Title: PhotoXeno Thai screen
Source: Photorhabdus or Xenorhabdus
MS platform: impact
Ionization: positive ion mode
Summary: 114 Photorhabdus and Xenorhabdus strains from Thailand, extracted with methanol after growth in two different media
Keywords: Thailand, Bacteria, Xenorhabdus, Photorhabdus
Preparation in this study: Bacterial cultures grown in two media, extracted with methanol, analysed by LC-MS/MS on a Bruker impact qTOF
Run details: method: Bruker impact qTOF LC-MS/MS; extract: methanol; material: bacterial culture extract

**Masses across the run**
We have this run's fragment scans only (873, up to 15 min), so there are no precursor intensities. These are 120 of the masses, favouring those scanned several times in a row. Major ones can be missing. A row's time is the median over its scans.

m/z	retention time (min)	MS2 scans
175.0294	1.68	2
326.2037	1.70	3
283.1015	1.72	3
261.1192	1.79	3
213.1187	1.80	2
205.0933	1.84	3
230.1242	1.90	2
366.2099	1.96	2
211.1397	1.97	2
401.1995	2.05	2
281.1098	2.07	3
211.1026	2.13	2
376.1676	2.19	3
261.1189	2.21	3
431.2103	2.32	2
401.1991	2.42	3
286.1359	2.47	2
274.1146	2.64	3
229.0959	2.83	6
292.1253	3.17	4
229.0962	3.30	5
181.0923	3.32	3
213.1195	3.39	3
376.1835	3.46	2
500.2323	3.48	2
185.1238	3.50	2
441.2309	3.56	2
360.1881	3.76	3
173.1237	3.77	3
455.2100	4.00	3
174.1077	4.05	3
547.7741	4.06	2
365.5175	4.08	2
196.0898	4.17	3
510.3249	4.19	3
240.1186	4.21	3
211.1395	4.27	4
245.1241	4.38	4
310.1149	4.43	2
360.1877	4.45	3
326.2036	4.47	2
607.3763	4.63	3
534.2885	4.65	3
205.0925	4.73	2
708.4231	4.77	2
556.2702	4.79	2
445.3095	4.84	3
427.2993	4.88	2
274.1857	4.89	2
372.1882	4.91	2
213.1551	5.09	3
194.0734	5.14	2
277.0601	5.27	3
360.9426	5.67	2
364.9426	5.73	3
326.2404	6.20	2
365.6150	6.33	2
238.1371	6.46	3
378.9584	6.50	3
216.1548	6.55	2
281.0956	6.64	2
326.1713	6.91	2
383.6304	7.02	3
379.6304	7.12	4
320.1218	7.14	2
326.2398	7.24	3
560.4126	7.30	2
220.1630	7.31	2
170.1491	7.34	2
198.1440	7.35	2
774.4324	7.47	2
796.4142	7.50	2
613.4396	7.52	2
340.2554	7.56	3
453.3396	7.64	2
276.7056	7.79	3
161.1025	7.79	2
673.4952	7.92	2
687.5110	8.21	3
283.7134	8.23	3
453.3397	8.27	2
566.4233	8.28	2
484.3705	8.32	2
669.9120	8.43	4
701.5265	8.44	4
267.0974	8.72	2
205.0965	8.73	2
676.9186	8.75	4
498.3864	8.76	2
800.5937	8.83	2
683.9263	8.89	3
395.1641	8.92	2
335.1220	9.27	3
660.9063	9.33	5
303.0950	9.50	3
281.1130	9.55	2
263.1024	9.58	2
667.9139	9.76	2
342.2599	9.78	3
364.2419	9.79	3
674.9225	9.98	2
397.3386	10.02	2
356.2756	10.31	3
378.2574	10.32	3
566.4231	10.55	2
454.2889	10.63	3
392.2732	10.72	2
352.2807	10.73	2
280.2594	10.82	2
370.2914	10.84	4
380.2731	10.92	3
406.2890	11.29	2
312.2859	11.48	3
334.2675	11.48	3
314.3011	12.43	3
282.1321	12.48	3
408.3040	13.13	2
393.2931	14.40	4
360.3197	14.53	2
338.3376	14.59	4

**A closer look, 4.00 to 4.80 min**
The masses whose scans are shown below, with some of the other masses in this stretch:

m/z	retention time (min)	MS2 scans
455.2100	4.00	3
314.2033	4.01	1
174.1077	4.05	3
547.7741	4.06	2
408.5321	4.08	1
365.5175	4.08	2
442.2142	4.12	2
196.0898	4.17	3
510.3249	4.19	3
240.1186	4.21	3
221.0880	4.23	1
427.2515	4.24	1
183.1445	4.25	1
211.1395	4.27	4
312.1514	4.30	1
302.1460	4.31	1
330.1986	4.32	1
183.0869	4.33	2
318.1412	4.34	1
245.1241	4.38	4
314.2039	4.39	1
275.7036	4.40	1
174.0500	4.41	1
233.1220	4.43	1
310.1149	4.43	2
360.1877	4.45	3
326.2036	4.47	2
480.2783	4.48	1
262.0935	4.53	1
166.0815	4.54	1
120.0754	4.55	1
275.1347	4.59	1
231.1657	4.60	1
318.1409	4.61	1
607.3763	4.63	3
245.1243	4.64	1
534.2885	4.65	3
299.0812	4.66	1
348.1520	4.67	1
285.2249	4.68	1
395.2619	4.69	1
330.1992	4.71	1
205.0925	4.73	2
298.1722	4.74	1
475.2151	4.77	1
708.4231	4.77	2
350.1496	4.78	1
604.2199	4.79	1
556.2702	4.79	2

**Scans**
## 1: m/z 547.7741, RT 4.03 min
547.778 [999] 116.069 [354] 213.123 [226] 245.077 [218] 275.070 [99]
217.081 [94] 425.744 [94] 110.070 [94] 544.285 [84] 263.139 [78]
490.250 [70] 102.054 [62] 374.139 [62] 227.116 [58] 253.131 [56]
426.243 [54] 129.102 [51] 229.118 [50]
Fragments with one fitting formula: 116.069 C5H10NO2+, 102.054 C4H8NO2+. No confident formula. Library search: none.

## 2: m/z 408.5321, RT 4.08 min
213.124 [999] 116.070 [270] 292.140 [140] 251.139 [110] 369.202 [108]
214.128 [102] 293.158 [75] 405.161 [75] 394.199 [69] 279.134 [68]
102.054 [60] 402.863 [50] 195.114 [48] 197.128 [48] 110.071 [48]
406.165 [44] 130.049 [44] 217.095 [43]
Fragments with one fitting formula: 116.070 C5H10NO2+, 102.054 C4H8NO2+. No confident formula. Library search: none.

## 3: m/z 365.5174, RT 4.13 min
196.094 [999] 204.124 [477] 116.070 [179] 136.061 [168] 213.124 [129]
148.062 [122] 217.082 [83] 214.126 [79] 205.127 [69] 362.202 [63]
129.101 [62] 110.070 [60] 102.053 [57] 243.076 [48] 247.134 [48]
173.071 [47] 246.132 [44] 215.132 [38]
Fragments with one fitting formula: 116.070 C5H10NO2+, 102.053 C4H8NO2+. No confident formula. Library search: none.

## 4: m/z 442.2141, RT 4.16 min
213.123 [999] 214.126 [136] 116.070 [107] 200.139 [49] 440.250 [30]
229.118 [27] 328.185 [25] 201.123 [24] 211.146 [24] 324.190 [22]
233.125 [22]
Ion formula probably C20H32N3O8+. This ion alone may not settle the call. Estimated probability 0.78.

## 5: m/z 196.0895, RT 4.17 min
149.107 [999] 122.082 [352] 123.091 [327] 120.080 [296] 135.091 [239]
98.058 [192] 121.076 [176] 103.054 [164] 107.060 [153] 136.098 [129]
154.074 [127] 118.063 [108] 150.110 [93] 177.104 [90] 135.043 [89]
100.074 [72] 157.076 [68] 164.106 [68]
Ranked ion formulas (unconfirmed): C9H14N3S+, score 0.30. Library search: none.

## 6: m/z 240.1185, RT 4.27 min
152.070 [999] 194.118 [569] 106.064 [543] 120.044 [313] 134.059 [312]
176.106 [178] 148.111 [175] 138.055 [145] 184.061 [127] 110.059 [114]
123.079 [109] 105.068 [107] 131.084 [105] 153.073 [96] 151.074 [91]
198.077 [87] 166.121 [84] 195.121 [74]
Ion C12H18NO4+, likely [M+H]+ of C12H17NO4; structure open. This scan alone may not settle the call. Estimated probability 0.81.
Candidates for C12H17NO4 [M+H]+, with the chance of each: CC1=C(C(=O)O)C(C(C)C)C(C(=O)O)=C(C)N1 0.13; CCCC1C(C(=O)O)=C(C)NC(C)=C1C(=O)O 0.08; other 0.79

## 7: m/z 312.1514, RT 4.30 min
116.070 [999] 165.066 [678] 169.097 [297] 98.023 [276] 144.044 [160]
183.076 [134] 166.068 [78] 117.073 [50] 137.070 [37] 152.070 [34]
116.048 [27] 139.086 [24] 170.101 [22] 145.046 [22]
Assigned product ions: 169.097 C8H13N2O2+, 165.066 C8H9N2O2+, 116.070 C5H10NO2+, 98.023 C4H4NO2+. Ion C14H22N3O5+, likely [M+H]+ of C14H21N3O5; structure open. Estimated probability 0.73. Class: Carboxylic acids and derivatives.

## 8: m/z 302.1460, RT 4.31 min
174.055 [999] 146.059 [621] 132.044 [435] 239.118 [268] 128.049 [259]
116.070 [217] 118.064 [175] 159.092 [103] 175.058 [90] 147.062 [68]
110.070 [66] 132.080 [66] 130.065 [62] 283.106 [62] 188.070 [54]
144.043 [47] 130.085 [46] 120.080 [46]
Tentatively trp-pro, NC(Cc1c[nH]c2ccccc12)C(=O)N1CCCC1C(=O)O or a related isomer (C16H19N3O3, [M+H]+). This scan alone may not settle the call. Estimated probability 0.60.

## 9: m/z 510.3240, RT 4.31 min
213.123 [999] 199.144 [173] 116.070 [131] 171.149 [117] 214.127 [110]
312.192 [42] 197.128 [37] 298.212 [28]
Fragment formulas: 213.123 C10H17N2O3+, 199.144 C10H19N2O2+, 171.149 C9H19N2O+, 116.070 C5H10NO2+. Likely CC(C)C(N)C(=O)NC(C(=O)NC(C(=O)N1CCCC1C(=O)N1CCCC1C(=O)O)C(C)C)C(C)C or a close isomer (C25H43N5O6, [M+H]+). Estimated probability 0.78. Class: Polypeptides.

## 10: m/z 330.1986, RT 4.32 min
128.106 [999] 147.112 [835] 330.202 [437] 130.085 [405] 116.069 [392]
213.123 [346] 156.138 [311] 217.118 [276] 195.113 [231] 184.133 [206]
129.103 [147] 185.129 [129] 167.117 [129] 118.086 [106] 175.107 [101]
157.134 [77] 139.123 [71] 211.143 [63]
Ranked ion formulas (unconfirmed): C15H28N3O5+, score 0.52. If right, neutral C15H27N3O5, [M+H]+. Under C15H28N3O5+: peaks explained: 147.112 C6H15N2O2+, 130.085 C6H12NO2+, 128.106 C7H14NO+. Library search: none.

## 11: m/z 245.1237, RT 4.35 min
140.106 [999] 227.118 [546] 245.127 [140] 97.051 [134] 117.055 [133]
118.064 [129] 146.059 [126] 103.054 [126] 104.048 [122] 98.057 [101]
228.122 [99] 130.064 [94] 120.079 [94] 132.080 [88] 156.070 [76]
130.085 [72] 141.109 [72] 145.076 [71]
Assigned ions: 227.118 C14H15N2O+, 140.106 C8H14NO+, 118.064 C8H8N+. Ion C14H17N2O2+, likely [M+H]+ of C14H16N2O2; structure open. Estimated probability 0.82.

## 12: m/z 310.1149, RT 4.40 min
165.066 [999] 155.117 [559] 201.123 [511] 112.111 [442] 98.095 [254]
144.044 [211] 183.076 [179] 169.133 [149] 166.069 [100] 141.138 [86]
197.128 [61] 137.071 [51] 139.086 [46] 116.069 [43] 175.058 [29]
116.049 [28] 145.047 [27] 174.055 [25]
Fragments with one fitting formula: 141.138 C8H17N2+, 112.111 C7H14N+, 98.095 C6H12N+. No confident formula. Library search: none.

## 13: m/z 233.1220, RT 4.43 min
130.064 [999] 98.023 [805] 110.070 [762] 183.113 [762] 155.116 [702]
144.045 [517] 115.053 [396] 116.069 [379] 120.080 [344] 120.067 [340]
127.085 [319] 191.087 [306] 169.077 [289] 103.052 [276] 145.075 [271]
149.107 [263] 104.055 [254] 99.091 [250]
Ion formula probably C11H18N2NaO2+. This ion alone may not settle the call. Estimated probability 0.56.

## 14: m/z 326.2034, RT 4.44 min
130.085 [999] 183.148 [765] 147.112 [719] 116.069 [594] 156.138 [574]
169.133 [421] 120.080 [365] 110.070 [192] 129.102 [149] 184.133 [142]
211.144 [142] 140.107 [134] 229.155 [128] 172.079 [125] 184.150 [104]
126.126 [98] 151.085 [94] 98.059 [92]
Ion formula probably C16H28N3O4+. This scan alone may not settle the call. Estimated probability 0.70.

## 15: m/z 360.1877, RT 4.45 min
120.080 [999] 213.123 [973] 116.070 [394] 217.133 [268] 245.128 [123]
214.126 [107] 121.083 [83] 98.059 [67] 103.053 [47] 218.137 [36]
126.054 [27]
Assigned ions: 213.123 C10H17N2O3+, 120.080 C8H10N+, 116.070 C5H10NO2+. Likely Phe-Pro-Pro, NC(Cc1ccccc1)C(=O)N1CCCC1C(=O)N1CCCC1C(=O)O or a close isomer (C19H25N3O4, [M+H]+). Estimated probability 0.76. Class: Polypeptides.

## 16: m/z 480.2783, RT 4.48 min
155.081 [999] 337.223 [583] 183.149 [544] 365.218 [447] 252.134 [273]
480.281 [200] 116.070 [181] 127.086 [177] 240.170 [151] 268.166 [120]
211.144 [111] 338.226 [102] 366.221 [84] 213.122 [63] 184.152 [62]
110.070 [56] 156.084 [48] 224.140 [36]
Peaks explained: 365.218 C18H29N4O4+, 183.149 C10H19N2O+, 155.081 C7H11N2O2+. Tentatively CCC(C)C(NC(=O)C1CCCN1C(=O)CNC(=O)C1CCCN1)C(=O)N1CCCC1C(=O)O or a related isomer (C23H37N5O6, [M+H]+). Estimated probability 0.56. Class: Polypeptides.

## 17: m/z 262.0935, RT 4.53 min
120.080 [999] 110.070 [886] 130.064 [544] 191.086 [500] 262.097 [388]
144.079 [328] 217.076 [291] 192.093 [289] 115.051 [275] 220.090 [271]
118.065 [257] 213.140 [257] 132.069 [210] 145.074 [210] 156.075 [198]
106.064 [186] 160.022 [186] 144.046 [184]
No confident formula. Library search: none.

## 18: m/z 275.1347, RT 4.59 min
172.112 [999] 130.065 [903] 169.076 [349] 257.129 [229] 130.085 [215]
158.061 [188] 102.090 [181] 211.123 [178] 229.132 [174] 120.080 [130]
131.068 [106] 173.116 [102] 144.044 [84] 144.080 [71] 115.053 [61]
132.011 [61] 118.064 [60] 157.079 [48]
Ranked ion formulas (unconfirmed): C15H19N2O3+, score 0.35. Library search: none.

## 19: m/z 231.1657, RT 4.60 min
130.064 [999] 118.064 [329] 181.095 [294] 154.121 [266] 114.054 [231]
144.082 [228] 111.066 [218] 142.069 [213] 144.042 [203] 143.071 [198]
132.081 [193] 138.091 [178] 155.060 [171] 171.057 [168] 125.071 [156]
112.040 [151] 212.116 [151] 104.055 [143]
No confident formula. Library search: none.

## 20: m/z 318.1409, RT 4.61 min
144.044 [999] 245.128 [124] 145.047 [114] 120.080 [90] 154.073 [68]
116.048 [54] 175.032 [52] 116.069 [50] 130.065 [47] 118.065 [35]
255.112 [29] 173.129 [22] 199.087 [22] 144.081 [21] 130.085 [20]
Peaks explained: 245.128 C14H17N2O2+, 144.044 C9H6NO+, 120.080 C8H10N+. Ion formula probably C16H20N3O4+. Estimated probability 0.65.

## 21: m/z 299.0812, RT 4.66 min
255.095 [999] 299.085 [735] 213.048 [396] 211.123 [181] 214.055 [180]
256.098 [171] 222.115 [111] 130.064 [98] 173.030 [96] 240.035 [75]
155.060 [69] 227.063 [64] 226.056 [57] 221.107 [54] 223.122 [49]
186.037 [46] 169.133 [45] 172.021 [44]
Peaks explained: 255.095 C15H15N2S+, 213.048 C12H9N2S+, 211.123 C14H15N2+, 130.064 C9H8N+. Ion formula probably C16H15N2O2S+. Estimated probability 0.72.

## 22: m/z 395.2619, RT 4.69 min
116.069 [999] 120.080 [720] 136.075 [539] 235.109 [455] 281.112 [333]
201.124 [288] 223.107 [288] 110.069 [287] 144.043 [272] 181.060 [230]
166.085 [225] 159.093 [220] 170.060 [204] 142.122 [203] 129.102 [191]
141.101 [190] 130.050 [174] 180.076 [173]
Fragments with one fitting formula: 116.069 C5H10NO2+. Ranked ion formulas (unconfirmed): C20H35N4O4+, score 0.08. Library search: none.

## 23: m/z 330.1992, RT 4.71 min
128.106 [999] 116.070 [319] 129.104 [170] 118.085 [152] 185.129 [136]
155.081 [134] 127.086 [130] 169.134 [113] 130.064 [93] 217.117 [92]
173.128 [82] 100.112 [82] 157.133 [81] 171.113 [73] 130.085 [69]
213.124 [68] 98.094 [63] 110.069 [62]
Assigned ions: 128.106 C7H14NO+, 116.070 C5H10NO2+. Ion formula probably C15H28N3O5+. Estimated probability 0.56.

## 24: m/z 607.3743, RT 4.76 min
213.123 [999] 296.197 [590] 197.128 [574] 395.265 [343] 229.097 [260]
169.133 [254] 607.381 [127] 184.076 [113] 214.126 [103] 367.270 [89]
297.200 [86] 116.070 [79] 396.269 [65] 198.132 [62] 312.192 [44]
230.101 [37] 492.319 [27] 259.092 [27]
Fragments: 213.123 C10H17N2O3+, 197.128 C10H17N2O2+, 184.076 C12H10NO+, 169.133 C9H17N2O+, 116.070 C5H10NO2+. Tentatively CC(C)C(NC(=O)C1CCCN1)C(=O)NC(C(=O)NC(C(=O)N1CCCC1C(=O)N1CCCC1C(=O)O)C(C)C)C(C)C or a related isomer (C30H50N6O7, [M+H]+). Estimated probability 0.63. Class: Polypeptides.

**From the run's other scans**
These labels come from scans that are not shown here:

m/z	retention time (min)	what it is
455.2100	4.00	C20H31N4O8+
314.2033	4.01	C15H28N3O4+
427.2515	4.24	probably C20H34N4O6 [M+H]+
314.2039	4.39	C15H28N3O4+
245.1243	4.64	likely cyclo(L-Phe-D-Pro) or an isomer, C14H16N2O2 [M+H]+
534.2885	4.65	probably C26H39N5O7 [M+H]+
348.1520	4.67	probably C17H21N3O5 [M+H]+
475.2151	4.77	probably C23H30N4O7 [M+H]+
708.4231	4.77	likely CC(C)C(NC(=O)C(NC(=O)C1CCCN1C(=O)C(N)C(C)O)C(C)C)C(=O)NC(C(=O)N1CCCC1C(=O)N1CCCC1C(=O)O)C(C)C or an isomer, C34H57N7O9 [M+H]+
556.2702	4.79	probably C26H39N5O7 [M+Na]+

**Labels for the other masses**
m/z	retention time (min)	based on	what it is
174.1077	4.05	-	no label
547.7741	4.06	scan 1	no label
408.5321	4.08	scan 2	no label
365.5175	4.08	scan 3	no label
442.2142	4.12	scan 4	tentatively C20H32N3O8+
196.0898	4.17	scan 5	no label
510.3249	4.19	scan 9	likely CC(C)C(N)C(=O)NC(C(=O)NC(C(=O)N1CCCC1C(=O)N1CCCC1C(=O)O)C(C)C)C(C)C or an isomer, C25H43N5O6 [M+H]+
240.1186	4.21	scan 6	probably C12H17NO4 [M+H]+
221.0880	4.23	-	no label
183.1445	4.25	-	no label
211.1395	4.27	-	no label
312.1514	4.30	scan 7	probably C14H21N3O5 [M+H]+
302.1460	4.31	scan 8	tentatively trp-pro or an isomer, C16H19N3O3 [M+H]+
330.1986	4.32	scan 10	no label
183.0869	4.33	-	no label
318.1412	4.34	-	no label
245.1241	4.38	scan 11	probably C14H16N2O2 [M+H]+
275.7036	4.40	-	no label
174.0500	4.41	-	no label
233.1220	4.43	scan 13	tentatively C11H18N2NaO2+
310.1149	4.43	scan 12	no label
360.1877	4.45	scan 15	likely Phe-Pro-Pro or an isomer, C19H25N3O4 [M+H]+
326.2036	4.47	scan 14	tentatively C16H28N3O4+
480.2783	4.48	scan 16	tentatively CCC(C)C(NC(=O)C1CCCN1C(=O)CNC(=O)C1CCCN1)C(=O)N1CCCC1C(=O)O or an isomer, C23H37N5O6 [M+H]+
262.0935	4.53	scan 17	no label
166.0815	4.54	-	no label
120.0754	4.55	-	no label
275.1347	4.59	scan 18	no label
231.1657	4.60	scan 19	no label
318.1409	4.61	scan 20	tentatively C16H20N3O4+
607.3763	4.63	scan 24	tentatively CC(C)C(NC(=O)C1CCCN1)C(=O)NC(C(=O)NC(C(=O)N1CCCC1C(=O)N1CCCC1C(=O)O)C(C)C)C(C)C or an isomer, C30H50N6O7 [M+H]+
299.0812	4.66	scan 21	tentatively C16H15N2O2S+
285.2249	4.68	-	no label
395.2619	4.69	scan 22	no label
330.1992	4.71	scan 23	tentatively C15H28N3O5+
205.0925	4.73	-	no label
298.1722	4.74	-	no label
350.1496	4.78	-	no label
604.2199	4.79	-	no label